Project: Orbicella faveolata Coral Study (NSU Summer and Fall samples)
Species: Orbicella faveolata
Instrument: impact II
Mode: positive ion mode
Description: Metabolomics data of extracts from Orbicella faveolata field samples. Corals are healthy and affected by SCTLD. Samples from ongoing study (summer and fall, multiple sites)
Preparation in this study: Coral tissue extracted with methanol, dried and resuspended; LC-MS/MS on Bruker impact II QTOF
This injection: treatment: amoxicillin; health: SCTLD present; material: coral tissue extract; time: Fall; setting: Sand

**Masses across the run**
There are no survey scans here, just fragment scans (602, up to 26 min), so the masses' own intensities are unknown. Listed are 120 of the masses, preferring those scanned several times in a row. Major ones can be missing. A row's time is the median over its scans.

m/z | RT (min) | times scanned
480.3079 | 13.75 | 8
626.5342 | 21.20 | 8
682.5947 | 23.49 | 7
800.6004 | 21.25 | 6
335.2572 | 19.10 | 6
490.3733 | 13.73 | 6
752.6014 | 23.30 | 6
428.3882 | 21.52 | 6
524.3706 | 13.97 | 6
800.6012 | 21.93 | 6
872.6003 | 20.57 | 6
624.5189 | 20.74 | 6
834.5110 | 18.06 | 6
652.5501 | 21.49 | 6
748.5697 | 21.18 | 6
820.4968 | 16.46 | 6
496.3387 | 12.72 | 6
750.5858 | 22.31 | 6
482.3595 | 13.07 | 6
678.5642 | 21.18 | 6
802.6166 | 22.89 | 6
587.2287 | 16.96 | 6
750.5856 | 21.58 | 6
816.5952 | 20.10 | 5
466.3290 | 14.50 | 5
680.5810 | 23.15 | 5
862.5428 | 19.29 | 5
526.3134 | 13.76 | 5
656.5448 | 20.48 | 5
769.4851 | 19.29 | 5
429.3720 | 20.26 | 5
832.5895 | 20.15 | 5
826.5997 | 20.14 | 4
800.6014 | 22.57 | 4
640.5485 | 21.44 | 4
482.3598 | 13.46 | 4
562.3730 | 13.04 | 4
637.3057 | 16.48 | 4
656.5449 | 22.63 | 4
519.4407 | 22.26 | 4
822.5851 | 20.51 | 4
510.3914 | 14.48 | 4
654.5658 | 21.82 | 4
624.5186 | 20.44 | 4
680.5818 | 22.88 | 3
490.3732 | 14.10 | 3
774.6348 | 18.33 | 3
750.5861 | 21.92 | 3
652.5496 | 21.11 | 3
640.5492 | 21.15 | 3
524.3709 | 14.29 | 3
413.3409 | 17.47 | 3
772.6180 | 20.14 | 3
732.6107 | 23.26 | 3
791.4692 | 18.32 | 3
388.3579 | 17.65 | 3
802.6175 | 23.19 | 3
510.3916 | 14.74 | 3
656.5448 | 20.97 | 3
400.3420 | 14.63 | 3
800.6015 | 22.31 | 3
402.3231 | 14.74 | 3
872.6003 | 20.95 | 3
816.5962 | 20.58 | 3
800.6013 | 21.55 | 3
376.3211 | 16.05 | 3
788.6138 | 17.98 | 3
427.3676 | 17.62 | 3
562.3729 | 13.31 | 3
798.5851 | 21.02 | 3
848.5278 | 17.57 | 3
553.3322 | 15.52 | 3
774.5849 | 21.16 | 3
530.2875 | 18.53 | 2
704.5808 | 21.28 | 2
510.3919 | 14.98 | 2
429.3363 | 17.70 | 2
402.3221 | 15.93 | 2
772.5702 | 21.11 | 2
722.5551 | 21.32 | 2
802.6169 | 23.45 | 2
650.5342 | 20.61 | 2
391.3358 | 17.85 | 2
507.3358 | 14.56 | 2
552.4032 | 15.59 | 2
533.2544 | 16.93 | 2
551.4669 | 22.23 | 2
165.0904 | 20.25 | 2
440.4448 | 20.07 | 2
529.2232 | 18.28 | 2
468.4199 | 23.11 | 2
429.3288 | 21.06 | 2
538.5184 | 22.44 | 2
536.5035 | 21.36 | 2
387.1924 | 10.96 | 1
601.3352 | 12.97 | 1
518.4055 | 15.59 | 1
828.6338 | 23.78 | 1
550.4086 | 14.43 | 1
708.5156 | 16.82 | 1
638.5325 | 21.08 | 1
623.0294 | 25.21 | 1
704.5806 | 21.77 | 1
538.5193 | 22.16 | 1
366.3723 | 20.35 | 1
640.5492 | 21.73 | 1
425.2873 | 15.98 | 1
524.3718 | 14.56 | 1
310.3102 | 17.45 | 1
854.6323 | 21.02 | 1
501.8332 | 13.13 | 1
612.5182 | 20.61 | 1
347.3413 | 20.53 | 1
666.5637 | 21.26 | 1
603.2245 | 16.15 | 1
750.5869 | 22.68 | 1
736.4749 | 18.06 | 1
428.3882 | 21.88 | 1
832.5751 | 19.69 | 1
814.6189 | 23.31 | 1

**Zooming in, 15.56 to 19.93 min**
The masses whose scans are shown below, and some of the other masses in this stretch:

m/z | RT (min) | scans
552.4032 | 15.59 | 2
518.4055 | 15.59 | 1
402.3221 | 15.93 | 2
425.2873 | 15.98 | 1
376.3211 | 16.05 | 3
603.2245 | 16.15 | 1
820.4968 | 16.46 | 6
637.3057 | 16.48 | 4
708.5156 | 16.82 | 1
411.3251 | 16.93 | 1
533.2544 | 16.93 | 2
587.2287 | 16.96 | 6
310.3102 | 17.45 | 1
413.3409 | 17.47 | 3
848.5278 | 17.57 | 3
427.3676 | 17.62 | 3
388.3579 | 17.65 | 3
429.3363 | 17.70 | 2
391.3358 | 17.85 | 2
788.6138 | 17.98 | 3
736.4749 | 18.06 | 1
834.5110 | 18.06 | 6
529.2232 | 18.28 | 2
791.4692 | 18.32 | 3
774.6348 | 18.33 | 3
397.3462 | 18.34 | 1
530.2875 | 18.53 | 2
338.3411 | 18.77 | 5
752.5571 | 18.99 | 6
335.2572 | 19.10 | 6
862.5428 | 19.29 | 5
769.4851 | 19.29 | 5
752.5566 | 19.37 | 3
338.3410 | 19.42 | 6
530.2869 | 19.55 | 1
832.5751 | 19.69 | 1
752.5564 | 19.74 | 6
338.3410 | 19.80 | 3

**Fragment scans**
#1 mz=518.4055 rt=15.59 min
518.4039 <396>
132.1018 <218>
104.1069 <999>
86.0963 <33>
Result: [M+H]+ of C28H55NO7; a weak lead is LDGCC 18:0, CCCCCCCCCCCCCCCCCC(=O)OCC(O)COC(OCC[N+](C)(C)C)C(=O)[O-] or something close to it. Confidence 0.61.
Peak formulas, by exact mass: 518.4039 = C28H56NO7+ (precursor) | 132.1018 = C6H14NO2+ | 104.1069 = C5H14NO+

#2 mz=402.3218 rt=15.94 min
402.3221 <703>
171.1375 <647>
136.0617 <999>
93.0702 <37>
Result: Ion C23H40N5O+, likely [M+H]+ of C23H39N5O; structure open. This scan alone may not settle the call. Confidence 0.81.
Chance of each structure for C23H39N5O [M+H]+: CCCCCCCCCCCCCCCCCC(=O)Nc1ncnc2nc[nH]c12 (in silico) (17%) | something else (83%)
Peak formulas, by exact mass: 402.3221 = C23H40N5O+ (precursor) | 136.0617 = C5H6N5+

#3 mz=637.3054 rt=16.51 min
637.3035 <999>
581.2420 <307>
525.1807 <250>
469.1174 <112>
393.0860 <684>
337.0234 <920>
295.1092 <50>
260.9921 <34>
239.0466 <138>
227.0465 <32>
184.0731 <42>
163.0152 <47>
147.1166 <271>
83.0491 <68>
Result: [M+H]+ of C33H50O8P2; best candidate, uncertain: CC(C)(C)c1ccc(OP2(=O)OCC3(CO2)COP(=O)(Oc2ccc(C(C)(C)C)cc2C(C)(C)C)OC3)c(C(C)(C)C)c1. Confidence 0.63.
Chance of each structure for C33H50O8P2 [M+H]+: CC(C)(C)c1ccc(OP2(=O)OCC3(CO2)COP(=O)(Oc2ccc(C(C)(C)C)cc2C(C)(C)C)OC3)c(C(C)(C)C)c1 (63%) | something else (37%)
Peak formulas, by exact mass: 637.3035 = C33H51O8P2+ (precursor) | 581.2420 = C29H43O8P2+ | 525.1807 = C25H35O8P2+ | 469.1174 = C21H27O8P2+ | 393.0860 = C15H23O8P2+ | 239.0466 = C11H12O4P+ | 163.0152 = C5H8O4P+ | 147.1166 = C11H15+ | 83.0491 = C5H7O+

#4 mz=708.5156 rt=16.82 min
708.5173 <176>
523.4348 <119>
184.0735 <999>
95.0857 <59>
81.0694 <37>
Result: Ion formula probably C37H75NO9P+. Confidence 0.77. Class: Glycerophospholipids.
Chance of each structure for C37H75NO9P [M]+: CCCCCCCCCCCCCCCC(=O)OCC(COP(=O)(O)OCC[N+](C)(C)C)OC(=O)CCCCCCCCCCCOC (9%) | something else (91%)
Peak formulas, by exact mass: 708.5173 = C37H75NO9P+ (precursor) | 523.4348 = C32H59O5+ | 95.0857 = C7H11+

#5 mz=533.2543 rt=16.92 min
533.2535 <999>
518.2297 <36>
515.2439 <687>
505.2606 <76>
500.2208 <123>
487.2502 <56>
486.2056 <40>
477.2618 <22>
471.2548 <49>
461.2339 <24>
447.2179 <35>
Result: Ion C33H33N4O3+, likely [M+H]+ of C33H32N4O3; structure open. Confidence 0.80. Class: Tetrapyrroles and derivatives.
Peak formulas, by exact mass: 533.2535 = C33H33N4O3+ (precursor) | 515.2439 = C33H31N4O2+ | 505.2606 = C32H33N4O2+ | 500.2208 = C32H28N4O2+• | 487.2502 = C32H31N4O+ | 471.2548 = C32H31N4+ | 447.2179 = C29H27N4O+

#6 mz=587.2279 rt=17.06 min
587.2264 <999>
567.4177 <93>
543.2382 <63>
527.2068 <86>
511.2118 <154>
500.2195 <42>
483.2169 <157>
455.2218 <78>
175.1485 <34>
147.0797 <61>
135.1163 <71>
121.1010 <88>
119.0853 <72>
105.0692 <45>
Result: Ion formula probably C35H31N4O5+. This scan alone may not settle the call. Confidence 0.70.
Chance of each structure for C35H30N4O5 [M+H]+: C=CC1=C(C)c2cc3[nH]c(c(C=CC(=O)O)c3C)c3c4nc(cc5[nH]c(cc1n2)c(C)c5C=C)C(C)=C4C(=O)C3C(=O)OC (27%) | something else (73%)
Peak formulas, by exact mass: 587.2264 = C35H31N4O5+ (precursor) | 543.2382 = C34H31N4O3+ | 527.2068 = C33H27N4O3+ | 511.2118 = C33H27N4O2+ | 175.1485 = C13H19+ | 147.0797 = C10H11O+ | 135.1163 = C10H15+ | 121.1010 = C9H13+ | 119.0853 = C9H11+ | 105.0692 = C8H9+

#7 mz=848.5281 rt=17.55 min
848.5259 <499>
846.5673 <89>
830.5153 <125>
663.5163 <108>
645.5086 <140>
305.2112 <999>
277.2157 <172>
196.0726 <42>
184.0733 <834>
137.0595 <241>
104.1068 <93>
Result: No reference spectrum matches. Formula: undetermined. Mass differences fit H2O to 830.5153. By mass alone: 104.1068 C5H14NO+.

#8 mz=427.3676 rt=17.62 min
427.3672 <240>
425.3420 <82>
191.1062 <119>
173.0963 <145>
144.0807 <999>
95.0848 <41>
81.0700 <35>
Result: Likely Tryptamide 426.4, CCCCCCCCCCCCCCCCCC(=O)NCCc1c[nH]c2ccccc12 or a close isomer (C28H46N2O, [M+H]+). Confidence 0.82. Class: Indoles and derivatives.
Chance of each structure for C28H46N2O [M+H]+: Tryptamide 426.4, CCCCCCCCCCCCCCCCCC(=O)NCCc1c[nH]c2ccccc12 (47%) | CCCCCCCCC=CCCCCCCCCNCCc1c[nH]c2ccc(O)cc12 (10%) | something else (43%)
Peak formulas, by exact mass: 427.3672 = C28H47N2O+ (precursor) | 173.0963 = C12H13O+ | 144.0807 = C10H10N+ | 95.0848 = C7H11+

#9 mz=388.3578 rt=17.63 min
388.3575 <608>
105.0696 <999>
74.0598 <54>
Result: Ion formula probably C26H46NO+. Confidence 0.79.
Peak formulas, by exact mass: 388.3575 = C26H46NO+ (precursor) | 105.0696 = C8H9+ | 74.0598 = C3H8NO+

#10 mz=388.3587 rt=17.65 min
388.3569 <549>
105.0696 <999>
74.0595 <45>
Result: Ion formula probably C26H46NO+. Confidence 0.79.
Peak formulas, by exact mass: 388.3569 = C26H46NO+ (precursor) | 105.0696 = C8H9+ | 74.0595 = C3H8NO+

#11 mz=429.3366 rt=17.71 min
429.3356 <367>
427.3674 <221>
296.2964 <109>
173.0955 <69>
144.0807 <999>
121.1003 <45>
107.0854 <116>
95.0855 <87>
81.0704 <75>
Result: Ion formula probably C28H45O3+. This spectrum alone may not be enough to confirm it. Much of the strong signal is not assigned to this ion.

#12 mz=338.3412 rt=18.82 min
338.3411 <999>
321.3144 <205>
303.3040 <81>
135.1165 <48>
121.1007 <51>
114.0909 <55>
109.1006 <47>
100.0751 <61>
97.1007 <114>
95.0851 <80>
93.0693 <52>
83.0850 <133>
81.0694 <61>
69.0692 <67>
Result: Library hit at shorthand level: FA 22:1 amide | C22H43NO | [M+H]+. Double-bond position and branching are not determined. Belongs to fatty acid amide.
Peak formulas, by exact mass: 338.3411 = C22H44NO+ (precursor) | 321.3144 = C22H41O+ | 303.3040 = C22H39+ | 135.1165 = C10H15+ | 121.1007 = C9H13+ | 114.0909 = C6H12NO+ | 109.1006 = C8H13+ | 100.0751 = C5H10NO+ | 97.1007 = C7H13+ | 95.0851 = C7H11+ | 93.0693 = C7H9+ | 83.0850 = C6H11+ | 81.0694 = C6H9+ | 69.0692 = C5H9+

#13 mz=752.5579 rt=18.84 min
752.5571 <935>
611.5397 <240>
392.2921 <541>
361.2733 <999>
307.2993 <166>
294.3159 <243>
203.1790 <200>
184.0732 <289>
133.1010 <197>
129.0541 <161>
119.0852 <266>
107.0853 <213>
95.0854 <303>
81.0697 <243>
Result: Composition C43H79NO7P+; not identified further. Confidence 1.00. Class: Glycerophospholipids.
Peak formulas, by exact mass: 752.5571 = C43H79NO7P+ (precursor) | 611.5397 = C41H71O3+ | 361.2733 = C23H37O3+ | 307.2993 = C21H39O+ | 294.3159 = C20H40N+ | 203.1790 = C15H23+ | 133.1010 = C10H13+ | 129.0541 = C6H9O3+ | 119.0852 = C9H11+ | 107.0853 = C8H11+ | 95.0854 = C7H11+ | 81.0697 = C6H9+

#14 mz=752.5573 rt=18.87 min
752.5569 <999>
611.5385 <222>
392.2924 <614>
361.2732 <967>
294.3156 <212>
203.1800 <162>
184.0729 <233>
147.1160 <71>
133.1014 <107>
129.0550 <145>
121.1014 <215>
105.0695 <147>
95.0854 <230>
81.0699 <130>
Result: Composition C43H79NO7P+; not identified further. Confidence 1.00. Class: Glycerophospholipids.
Peak formulas, by exact mass: 752.5569 = C43H79NO7P+ (precursor) | 611.5385 = C41H71O3+ | 361.2732 = C23H37O3+ | 294.3156 = C20H40N+ | 203.1800 = C15H23+ | 147.1160 = C11H15+ | 133.1014 = C10H13+ | 129.0550 = C6H9O3+ | 121.1014 = C9H13+ | 105.0695 = C8H9+ | 95.0854 = C7H11+ | 81.0699 = C6H9+

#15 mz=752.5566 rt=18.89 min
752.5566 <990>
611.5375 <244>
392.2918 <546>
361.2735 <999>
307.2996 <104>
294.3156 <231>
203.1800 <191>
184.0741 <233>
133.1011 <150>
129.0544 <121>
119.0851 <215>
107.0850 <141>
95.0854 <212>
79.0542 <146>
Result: Composition C43H79NO7P+; not identified further. Confidence 1.00. Class: Glycerophospholipids.
Peak formulas, by exact mass: 752.5566 = C43H79NO7P+ (precursor) | 611.5375 = C41H71O3+ | 361.2735 = C23H37O3+ | 307.2996 = C21H39O+ | 294.3156 = C20H40N+ | 203.1800 = C15H23+ | 133.1011 = C10H13+ | 129.0544 = C6H9O3+ | 119.0851 = C9H11+ | 107.0850 = C8H11+ | 95.0854 = C7H11+ | 79.0542 = C6H7+

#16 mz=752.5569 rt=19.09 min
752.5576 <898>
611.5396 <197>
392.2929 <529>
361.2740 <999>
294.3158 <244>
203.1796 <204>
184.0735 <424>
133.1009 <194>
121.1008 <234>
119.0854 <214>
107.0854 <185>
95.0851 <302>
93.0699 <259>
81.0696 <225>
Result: Composition C43H79NO7P+; not identified further. Confidence 1.00. Class: Glycerophospholipids.
Peak formulas, by exact mass: 752.5576 = C43H79NO7P+ (precursor) | 611.5396 = C41H71O3+ | 361.2740 = C23H37O3+ | 294.3158 = C20H40N+ | 203.1796 = C15H23+ | 133.1009 = C10H13+ | 121.1008 = C9H13+ | 119.0854 = C9H11+ | 107.0854 = C8H11+ | 95.0851 = C7H11+ | 93.0699 = C7H9+ | 81.0696 = C6H9+

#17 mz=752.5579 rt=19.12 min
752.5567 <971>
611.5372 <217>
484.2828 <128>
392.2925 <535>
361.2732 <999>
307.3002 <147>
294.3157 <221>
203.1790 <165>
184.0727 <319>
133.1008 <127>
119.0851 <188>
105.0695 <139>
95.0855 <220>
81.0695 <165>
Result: Composition C43H79NO7P+; not identified further. Confidence 1.00. Class: Glycerophospholipids.
Peak formulas, by exact mass: 752.5567 = C43H79NO7P+ (precursor) | 611.5372 = C41H71O3+ | 484.2828 = C25H43NO6P+ | 361.2732 = C23H37O3+ | 307.3002 = C21H39O+ | 294.3157 = C20H40N+ | 203.1790 = C15H23+ | 133.1008 = C10H13+ | 119.0851 = C9H11+ | 105.0695 = C8H9+ | 95.0855 = C7H11+ | 81.0695 = C6H9+

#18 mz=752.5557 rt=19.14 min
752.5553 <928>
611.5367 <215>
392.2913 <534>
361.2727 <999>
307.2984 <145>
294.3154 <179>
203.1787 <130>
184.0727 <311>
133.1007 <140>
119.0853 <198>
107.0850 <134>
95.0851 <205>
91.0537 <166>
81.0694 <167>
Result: Composition C43H79NO7P+; not identified further. Confidence 1.00. Class: Glycerophospholipids.
Peak formulas, by exact mass: 752.5553 = C43H79NO7P+ (precursor) | 611.5367 = C41H71O3+ | 361.2727 = C23H37O3+ | 307.2984 = C21H39O+ | 294.3154 = C20H40N+ | 203.1787 = C15H23+ | 133.1007 = C10H13+ | 119.0853 = C9H11+ | 107.0850 = C8H11+ | 95.0851 = C7H11+ | 91.0537 = C7H7+ | 81.0694 = C6H9+

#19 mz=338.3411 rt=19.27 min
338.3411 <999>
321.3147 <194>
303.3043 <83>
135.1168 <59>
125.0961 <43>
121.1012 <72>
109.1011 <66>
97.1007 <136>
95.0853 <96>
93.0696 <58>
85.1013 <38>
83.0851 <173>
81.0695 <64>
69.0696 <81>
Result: [M+H]+ of C22H43NO. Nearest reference: FA 22:1 amide; the fit is partial. The chain is known only by its carbons and double bonds. Class: fatty acid amide.
Peak formulas, by exact mass: 338.3411 = C22H44NO+ (precursor) | 321.3147 = C22H41O+ | 303.3043 = C22H39+ | 135.1168 = C10H15+ | 121.1012 = C9H13+ | 109.1011 = C8H13+ | 97.1007 = C7H13+ | 95.0853 = C7H11+ | 93.0696 = C7H9+ | 83.0851 = C6H11+ | 81.0695 = C6H9+ | 69.0696 = C5H9+

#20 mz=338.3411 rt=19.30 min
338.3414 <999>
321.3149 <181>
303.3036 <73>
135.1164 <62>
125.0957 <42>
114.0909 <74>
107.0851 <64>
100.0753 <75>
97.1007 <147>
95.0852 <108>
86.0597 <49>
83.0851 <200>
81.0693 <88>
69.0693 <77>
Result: Level 3: C22H43NO | [M+H]+ | FA 22:1 amide or isomer. Double-bond position and branching are not determined. Belongs to fatty acid amide.
Peak formulas, by exact mass: 338.3414 = C22H44NO+ (precursor) | 321.3149 = C22H41O+ | 303.3036 = C22H39+ | 135.1164 = C10H15+ | 114.0909 = C6H12NO+ | 107.0851 = C8H11+ | 100.0753 = C5H10NO+ | 97.1007 = C7H13+ | 95.0852 = C7H11+ | 83.0851 = C6H11+ | 81.0693 = C6H9+ | 69.0693 = C5H9+

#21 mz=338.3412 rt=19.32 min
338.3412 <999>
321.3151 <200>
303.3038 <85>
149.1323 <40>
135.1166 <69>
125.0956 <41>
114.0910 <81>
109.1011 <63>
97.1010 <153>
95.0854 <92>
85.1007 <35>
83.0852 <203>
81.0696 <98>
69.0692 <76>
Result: Tentative: FA 22:1 amide (C22H43NO, [M+H]+). Compound class: fatty acid amide.
Peak formulas, by exact mass: 338.3412 = C22H44NO+ (precursor) | 321.3151 = C22H41O+ | 303.3038 = C22H39+ | 149.1323 = C11H17+ | 135.1166 = C10H15+ | 114.0910 = C6H12NO+ | 109.1011 = C8H13+ | 97.1010 = C7H13+ | 95.0854 = C7H11+ | 83.0852 = C6H11+ | 81.0696 = C6H9+ | 69.0692 = C5H9+

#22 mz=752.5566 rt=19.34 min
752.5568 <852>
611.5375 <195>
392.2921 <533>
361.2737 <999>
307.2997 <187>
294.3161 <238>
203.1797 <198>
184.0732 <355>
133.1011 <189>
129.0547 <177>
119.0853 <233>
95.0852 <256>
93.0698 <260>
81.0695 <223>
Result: Composition C43H79NO7P+; not identified further. Confidence 1.00. Class: Glycerophospholipids.
Peak formulas, by exact mass: 752.5568 = C43H79NO7P+ (precursor) | 611.5375 = C41H71O3+ | 361.2737 = C23H37O3+ | 307.2997 = C21H39O+ | 294.3161 = C20H40N+ | 203.1797 = C15H23+ | 133.1011 = C10H13+ | 129.0547 = C6H9O3+ | 119.0853 = C9H11+ | 95.0852 = C7H11+ | 93.0698 = C7H9+ | 81.0695 = C6H9+

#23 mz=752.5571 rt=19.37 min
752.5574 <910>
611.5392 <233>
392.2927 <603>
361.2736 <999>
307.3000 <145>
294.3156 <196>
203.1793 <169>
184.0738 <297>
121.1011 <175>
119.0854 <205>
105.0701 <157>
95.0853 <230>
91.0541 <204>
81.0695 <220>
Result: Composition C43H79NO7P+; not identified further. Confidence 1.00. Class: Glycerophospholipids.
Peak formulas, by exact mass: 752.5574 = C43H79NO7P+ (precursor) | 611.5392 = C41H71O3+ | 361.2736 = C23H37O3+ | 307.3000 = C21H39O+ | 294.3156 = C20H40N+ | 203.1793 = C15H23+ | 121.1011 = C9H13+ | 119.0854 = C9H11+ | 105.0701 = C8H9+ | 95.0853 = C7H11+ | 91.0541 = C7H7+ | 81.0695 = C6H9+

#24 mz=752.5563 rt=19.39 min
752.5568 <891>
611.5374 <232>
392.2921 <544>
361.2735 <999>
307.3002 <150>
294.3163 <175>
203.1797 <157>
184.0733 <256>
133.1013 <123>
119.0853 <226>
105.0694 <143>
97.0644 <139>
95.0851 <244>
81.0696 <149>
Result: Composition C43H79NO7P+; not identified further. Confidence 1.00. Class: Glycerophospholipids.
Peak formulas, by exact mass: 752.5568 = C43H79NO7P+ (precursor) | 611.5374 = C41H71O3+ | 361.2735 = C23H37O3+ | 307.3002 = C21H39O+ | 294.3163 = C20H40N+ | 203.1797 = C15H23+ | 133.1013 = C10H13+ | 119.0853 = C9H11+ | 105.0694 = C8H9+ | 97.0644 = C6H9O+ | 95.0851 = C7H11+ | 81.0696 = C6H9+

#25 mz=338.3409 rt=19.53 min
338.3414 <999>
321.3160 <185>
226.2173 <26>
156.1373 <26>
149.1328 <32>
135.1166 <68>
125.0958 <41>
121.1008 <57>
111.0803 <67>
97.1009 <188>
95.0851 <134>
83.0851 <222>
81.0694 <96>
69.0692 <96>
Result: C22H43NO, [M+H]+: FA 22:1 amide or an isomer (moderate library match). Double-bond position and branching are not determined. Compound class: fatty acid amide.
Peak formulas, by exact mass: 338.3414 = C22H44NO+ (precursor) | 321.3160 = C22H41O+ | 149.1328 = C11H17+ | 135.1166 = C10H15+ | 125.0958 = C8H13O+ | 121.1008 = C9H13+ | 111.0803 = C7H11O+ | 97.1009 = C7H13+ | 95.0851 = C7H11+ | 83.0851 = C6H11+ | 81.0694 = C6H9+ | 69.0692 = C5H9+

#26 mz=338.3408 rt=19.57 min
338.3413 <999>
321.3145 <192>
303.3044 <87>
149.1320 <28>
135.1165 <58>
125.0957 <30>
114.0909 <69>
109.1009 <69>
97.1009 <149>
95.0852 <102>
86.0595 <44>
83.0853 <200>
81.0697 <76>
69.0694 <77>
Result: Level 3: C22H43NO | [M+H]+ | FA 22:1 amide or isomer. The chain is known only by its carbons and double bonds. Compound class: fatty acid amide.
Peak formulas, by exact mass: 338.3413 = C22H44NO+ (precursor) | 321.3145 = C22H41O+ | 303.3044 = C22H39+ | 149.1320 = C11H17+ | 135.1165 = C10H15+ | 114.0909 = C6H12NO+ | 109.1009 = C8H13+ | 97.1009 = C7H13+ | 95.0852 = C7H11+ | 83.0853 = C6H11+ | 81.0697 = C6H9+ | 69.0694 = C5H9+

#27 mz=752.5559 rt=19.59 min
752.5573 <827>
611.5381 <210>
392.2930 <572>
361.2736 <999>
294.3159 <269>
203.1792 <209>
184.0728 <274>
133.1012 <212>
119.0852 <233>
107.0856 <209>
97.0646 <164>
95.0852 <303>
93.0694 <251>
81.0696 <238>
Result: Composition C43H79NO7P+; not identified further. Confidence 1.00. Class: Glycerophospholipids.
Peak formulas, by exact mass: 752.5573 = C43H79NO7P+ (precursor) | 611.5381 = C41H71O3+ | 361.2736 = C23H37O3+ | 294.3159 = C20H40N+ | 203.1792 = C15H23+ | 133.1012 = C10H13+ | 119.0852 = C9H11+ | 107.0856 = C8H11+ | 97.0646 = C6H9O+ | 95.0852 = C7H11+ | 93.0694 = C7H9+ | 81.0696 = C6H9+

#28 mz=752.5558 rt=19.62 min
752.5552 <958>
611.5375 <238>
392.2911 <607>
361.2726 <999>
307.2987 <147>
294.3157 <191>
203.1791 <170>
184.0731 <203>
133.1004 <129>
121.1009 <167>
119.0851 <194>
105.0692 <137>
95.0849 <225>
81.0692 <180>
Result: Composition C43H79NO7P+; not identified further. Confidence 1.00. Class: Glycerophospholipids.
Peak formulas, by exact mass: 752.5552 = C43H79NO7P+ (precursor) | 611.5375 = C41H71O3+ | 392.2911 = C20H43NO4P+ | 361.2726 = C23H37O3+ | 307.2987 = C21H39O+ | 294.3157 = C20H40N+ | 203.1791 = C15H23+ | 133.1004 = C10H13+ | 121.1009 = C9H13+ | 119.0851 = C9H11+ | 105.0692 = C8H9+ | 95.0849 = C7H11+ | 81.0692 = C6H9+

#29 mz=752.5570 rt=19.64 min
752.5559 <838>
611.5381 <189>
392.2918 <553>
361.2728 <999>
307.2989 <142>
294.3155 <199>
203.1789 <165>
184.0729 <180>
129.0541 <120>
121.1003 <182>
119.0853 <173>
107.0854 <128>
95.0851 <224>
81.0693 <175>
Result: Composition C43H79NO7P+; not identified further. Confidence 1.00. Class: Glycerophospholipids.
Peak formulas, by exact mass: 752.5559 = C43H79NO7P+ (precursor) | 611.5381 = C41H71O3+ | 361.2728 = C23H37O3+ | 307.2989 = C21H39O+ | 294.3155 = C20H40N+ | 203.1789 = C15H23+ | 129.0541 = C6H9O3+ | 121.1003 = C9H13+ | 119.0853 = C9H11+ | 107.0854 = C8H11+ | 95.0851 = C7H11+ | 81.0693 = C6H9+

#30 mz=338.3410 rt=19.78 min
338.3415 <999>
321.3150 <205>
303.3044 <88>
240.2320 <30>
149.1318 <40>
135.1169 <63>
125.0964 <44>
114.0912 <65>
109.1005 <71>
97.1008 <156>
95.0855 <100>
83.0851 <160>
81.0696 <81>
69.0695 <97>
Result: Tentative: FA 22:1 amide (C22H43NO, [M+H]+). Compound class: fatty acid amide.
Peak formulas, by exact mass: 338.3415 = C22H44NO+ (precursor) | 321.3150 = C22H41O+ | 303.3044 = C22H39+ | 149.1318 = C11H17+ | 135.1169 = C10H15+ | 114.0912 = C6H12NO+ | 109.1005 = C8H13+ | 97.1008 = C7H13+ | 95.0855 = C7H11+ | 83.0851 = C6H11+ | 81.0696 = C6H9+ | 69.0695 = C5H9+

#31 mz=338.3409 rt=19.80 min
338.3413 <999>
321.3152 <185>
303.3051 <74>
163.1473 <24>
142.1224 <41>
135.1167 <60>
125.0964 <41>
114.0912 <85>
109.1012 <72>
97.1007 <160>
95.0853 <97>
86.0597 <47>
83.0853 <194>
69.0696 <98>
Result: C22H43NO, [M+H]+: FA 22:1 amide or an isomer (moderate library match). Double-bond position and branching are not determined. Class: fatty acid amide.
Peak formulas, by exact mass: 338.3413 = C22H44NO+ (precursor) | 321.3152 = C22H41O+ | 303.3051 = C22H39+ | 135.1167 = C10H15+ | 114.0912 = C6H12NO+ | 109.1012 = C8H13+ | 97.1007 = C7H13+ | 95.0853 = C7H11+ | 83.0853 = C6H11+ | 69.0696 = C5H9+

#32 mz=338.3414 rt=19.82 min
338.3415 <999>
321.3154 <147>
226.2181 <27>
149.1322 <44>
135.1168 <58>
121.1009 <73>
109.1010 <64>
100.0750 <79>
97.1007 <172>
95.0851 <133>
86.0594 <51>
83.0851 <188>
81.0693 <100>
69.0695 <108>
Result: [M+H]+ of C22H43NO. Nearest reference: FA 22:1 amide; the fit is partial. The chain is known only by its carbons and double bonds. Belongs to fatty acid amide.
Peak formulas, by exact mass: 338.3415 = C22H44NO+ (precursor) | 321.3154 = C22H41O+ | 149.1322 = C11H17+ | 135.1168 = C10H15+ | 121.1009 = C9H13+ | 109.1010 = C8H13+ | 100.0750 = C5H10NO+ | 97.1007 = C7H13+ | 95.0851 = C7H11+ | 83.0851 = C6H11+ | 81.0693 = C6H9+ | 69.0695 = C5H9+

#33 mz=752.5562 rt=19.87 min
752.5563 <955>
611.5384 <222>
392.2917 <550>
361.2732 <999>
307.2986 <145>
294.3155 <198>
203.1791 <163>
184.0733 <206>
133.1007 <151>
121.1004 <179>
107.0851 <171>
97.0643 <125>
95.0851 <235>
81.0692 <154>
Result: Composition C43H79NO7P+; not identified further. Confidence 1.00. Class: Glycerophospholipids.
Peak formulas, by exact mass: 752.5563 = C43H79NO7P+ (precursor) | 611.5384 = C41H71O3+ | 361.2732 = C23H37O3+ | 307.2986 = C21H39O+ | 294.3155 = C20H40N+ | 203.1791 = C15H23+ | 133.1007 = C10H13+ | 121.1004 = C9H13+ | 107.0851 = C8H11+ | 97.0643 = C6H9O+ | 95.0851 = C7H11+ | 81.0692 = C6H9+

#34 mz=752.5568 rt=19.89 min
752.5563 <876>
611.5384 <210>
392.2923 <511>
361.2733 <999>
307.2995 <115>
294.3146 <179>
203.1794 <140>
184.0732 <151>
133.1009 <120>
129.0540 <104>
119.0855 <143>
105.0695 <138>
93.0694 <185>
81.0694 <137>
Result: Composition C43H79NO7P+; not identified further. Confidence 0.99. Class: Glycerophospholipids.
Peak formulas, by exact mass: 752.5563 = C43H79NO7P+ (precursor) | 611.5384 = C41H71O3+ | 361.2733 = C23H37O3+ | 307.2995 = C21H39O+ | 294.3146 = C20H40N+ | 203.1794 = C15H23+ | 133.1009 = C10H13+ | 129.0540 = C6H9O3+ | 119.0855 = C9H11+ | 105.0695 = C8H9+ | 93.0694 = C7H9+ | 81.0694 = C6H9+

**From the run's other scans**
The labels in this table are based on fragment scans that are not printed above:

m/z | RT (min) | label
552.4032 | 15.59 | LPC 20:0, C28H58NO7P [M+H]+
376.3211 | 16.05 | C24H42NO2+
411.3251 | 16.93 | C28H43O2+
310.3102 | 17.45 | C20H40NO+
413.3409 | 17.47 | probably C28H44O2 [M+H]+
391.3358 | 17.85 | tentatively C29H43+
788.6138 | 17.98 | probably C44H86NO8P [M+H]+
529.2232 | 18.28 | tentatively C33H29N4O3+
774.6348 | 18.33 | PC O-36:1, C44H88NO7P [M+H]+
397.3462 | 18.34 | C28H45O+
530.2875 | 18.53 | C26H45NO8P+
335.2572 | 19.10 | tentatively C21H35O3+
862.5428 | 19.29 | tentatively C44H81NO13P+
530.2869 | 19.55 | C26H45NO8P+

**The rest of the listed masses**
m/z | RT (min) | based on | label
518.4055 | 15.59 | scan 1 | tentatively LDGCC 18:0 or an isomer, C28H55NO7 [M+H]+
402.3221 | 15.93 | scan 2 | probably C23H39N5O [M+H]+
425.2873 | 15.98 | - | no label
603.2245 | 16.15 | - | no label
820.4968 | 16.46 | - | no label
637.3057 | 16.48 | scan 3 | tentatively CC(C)(C)c1ccc(OP2(=O)OCC3(CO2)COP(=O)(Oc2ccc(C(C)(C)C)cc2C(C)(C)C)OC3)c(C(C)(C)C)c1, C33H50O8P2 [M+H]+, usually a lab contaminant
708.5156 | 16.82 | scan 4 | tentatively C37H75NO9P+
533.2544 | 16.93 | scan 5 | probably C33H32N4O3 [M+H]+
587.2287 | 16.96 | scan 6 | tentatively C35H31N4O5+
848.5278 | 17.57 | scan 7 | no label
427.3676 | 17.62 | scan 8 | likely Tryptamide 426.4 or an isomer, C28H46N2O [M+H]+
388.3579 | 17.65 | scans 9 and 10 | tentatively C26H46NO+
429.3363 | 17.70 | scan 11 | tentatively C28H45O3+ (the spectrum may be mixed)
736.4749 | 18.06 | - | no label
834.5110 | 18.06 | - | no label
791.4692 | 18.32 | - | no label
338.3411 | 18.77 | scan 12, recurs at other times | putatively FA 22:1 amide, C22H43NO [M+H]+, usually a lab contaminant (perhaps background, or a peak's tail)
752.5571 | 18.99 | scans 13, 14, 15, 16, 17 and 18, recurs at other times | C43H79NO7P+ (perhaps background, or a peak's tail)
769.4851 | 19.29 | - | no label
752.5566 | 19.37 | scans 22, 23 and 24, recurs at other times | C43H79NO7P+ (perhaps background, or a peak's tail)
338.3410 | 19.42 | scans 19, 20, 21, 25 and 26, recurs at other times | tentatively FA 22:1 amide or an isomer, C22H43NO [M+H]+, usually a lab contaminant (perhaps background, or a peak's tail)
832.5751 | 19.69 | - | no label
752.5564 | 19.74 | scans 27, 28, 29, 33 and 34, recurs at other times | C43H79NO7P+ (perhaps background, or a peak's tail)
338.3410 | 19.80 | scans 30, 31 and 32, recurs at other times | tentatively FA 22:1 amide or an isomer, C22H43NO [M+H]+, usually a lab contaminant (perhaps background, or a peak's tail)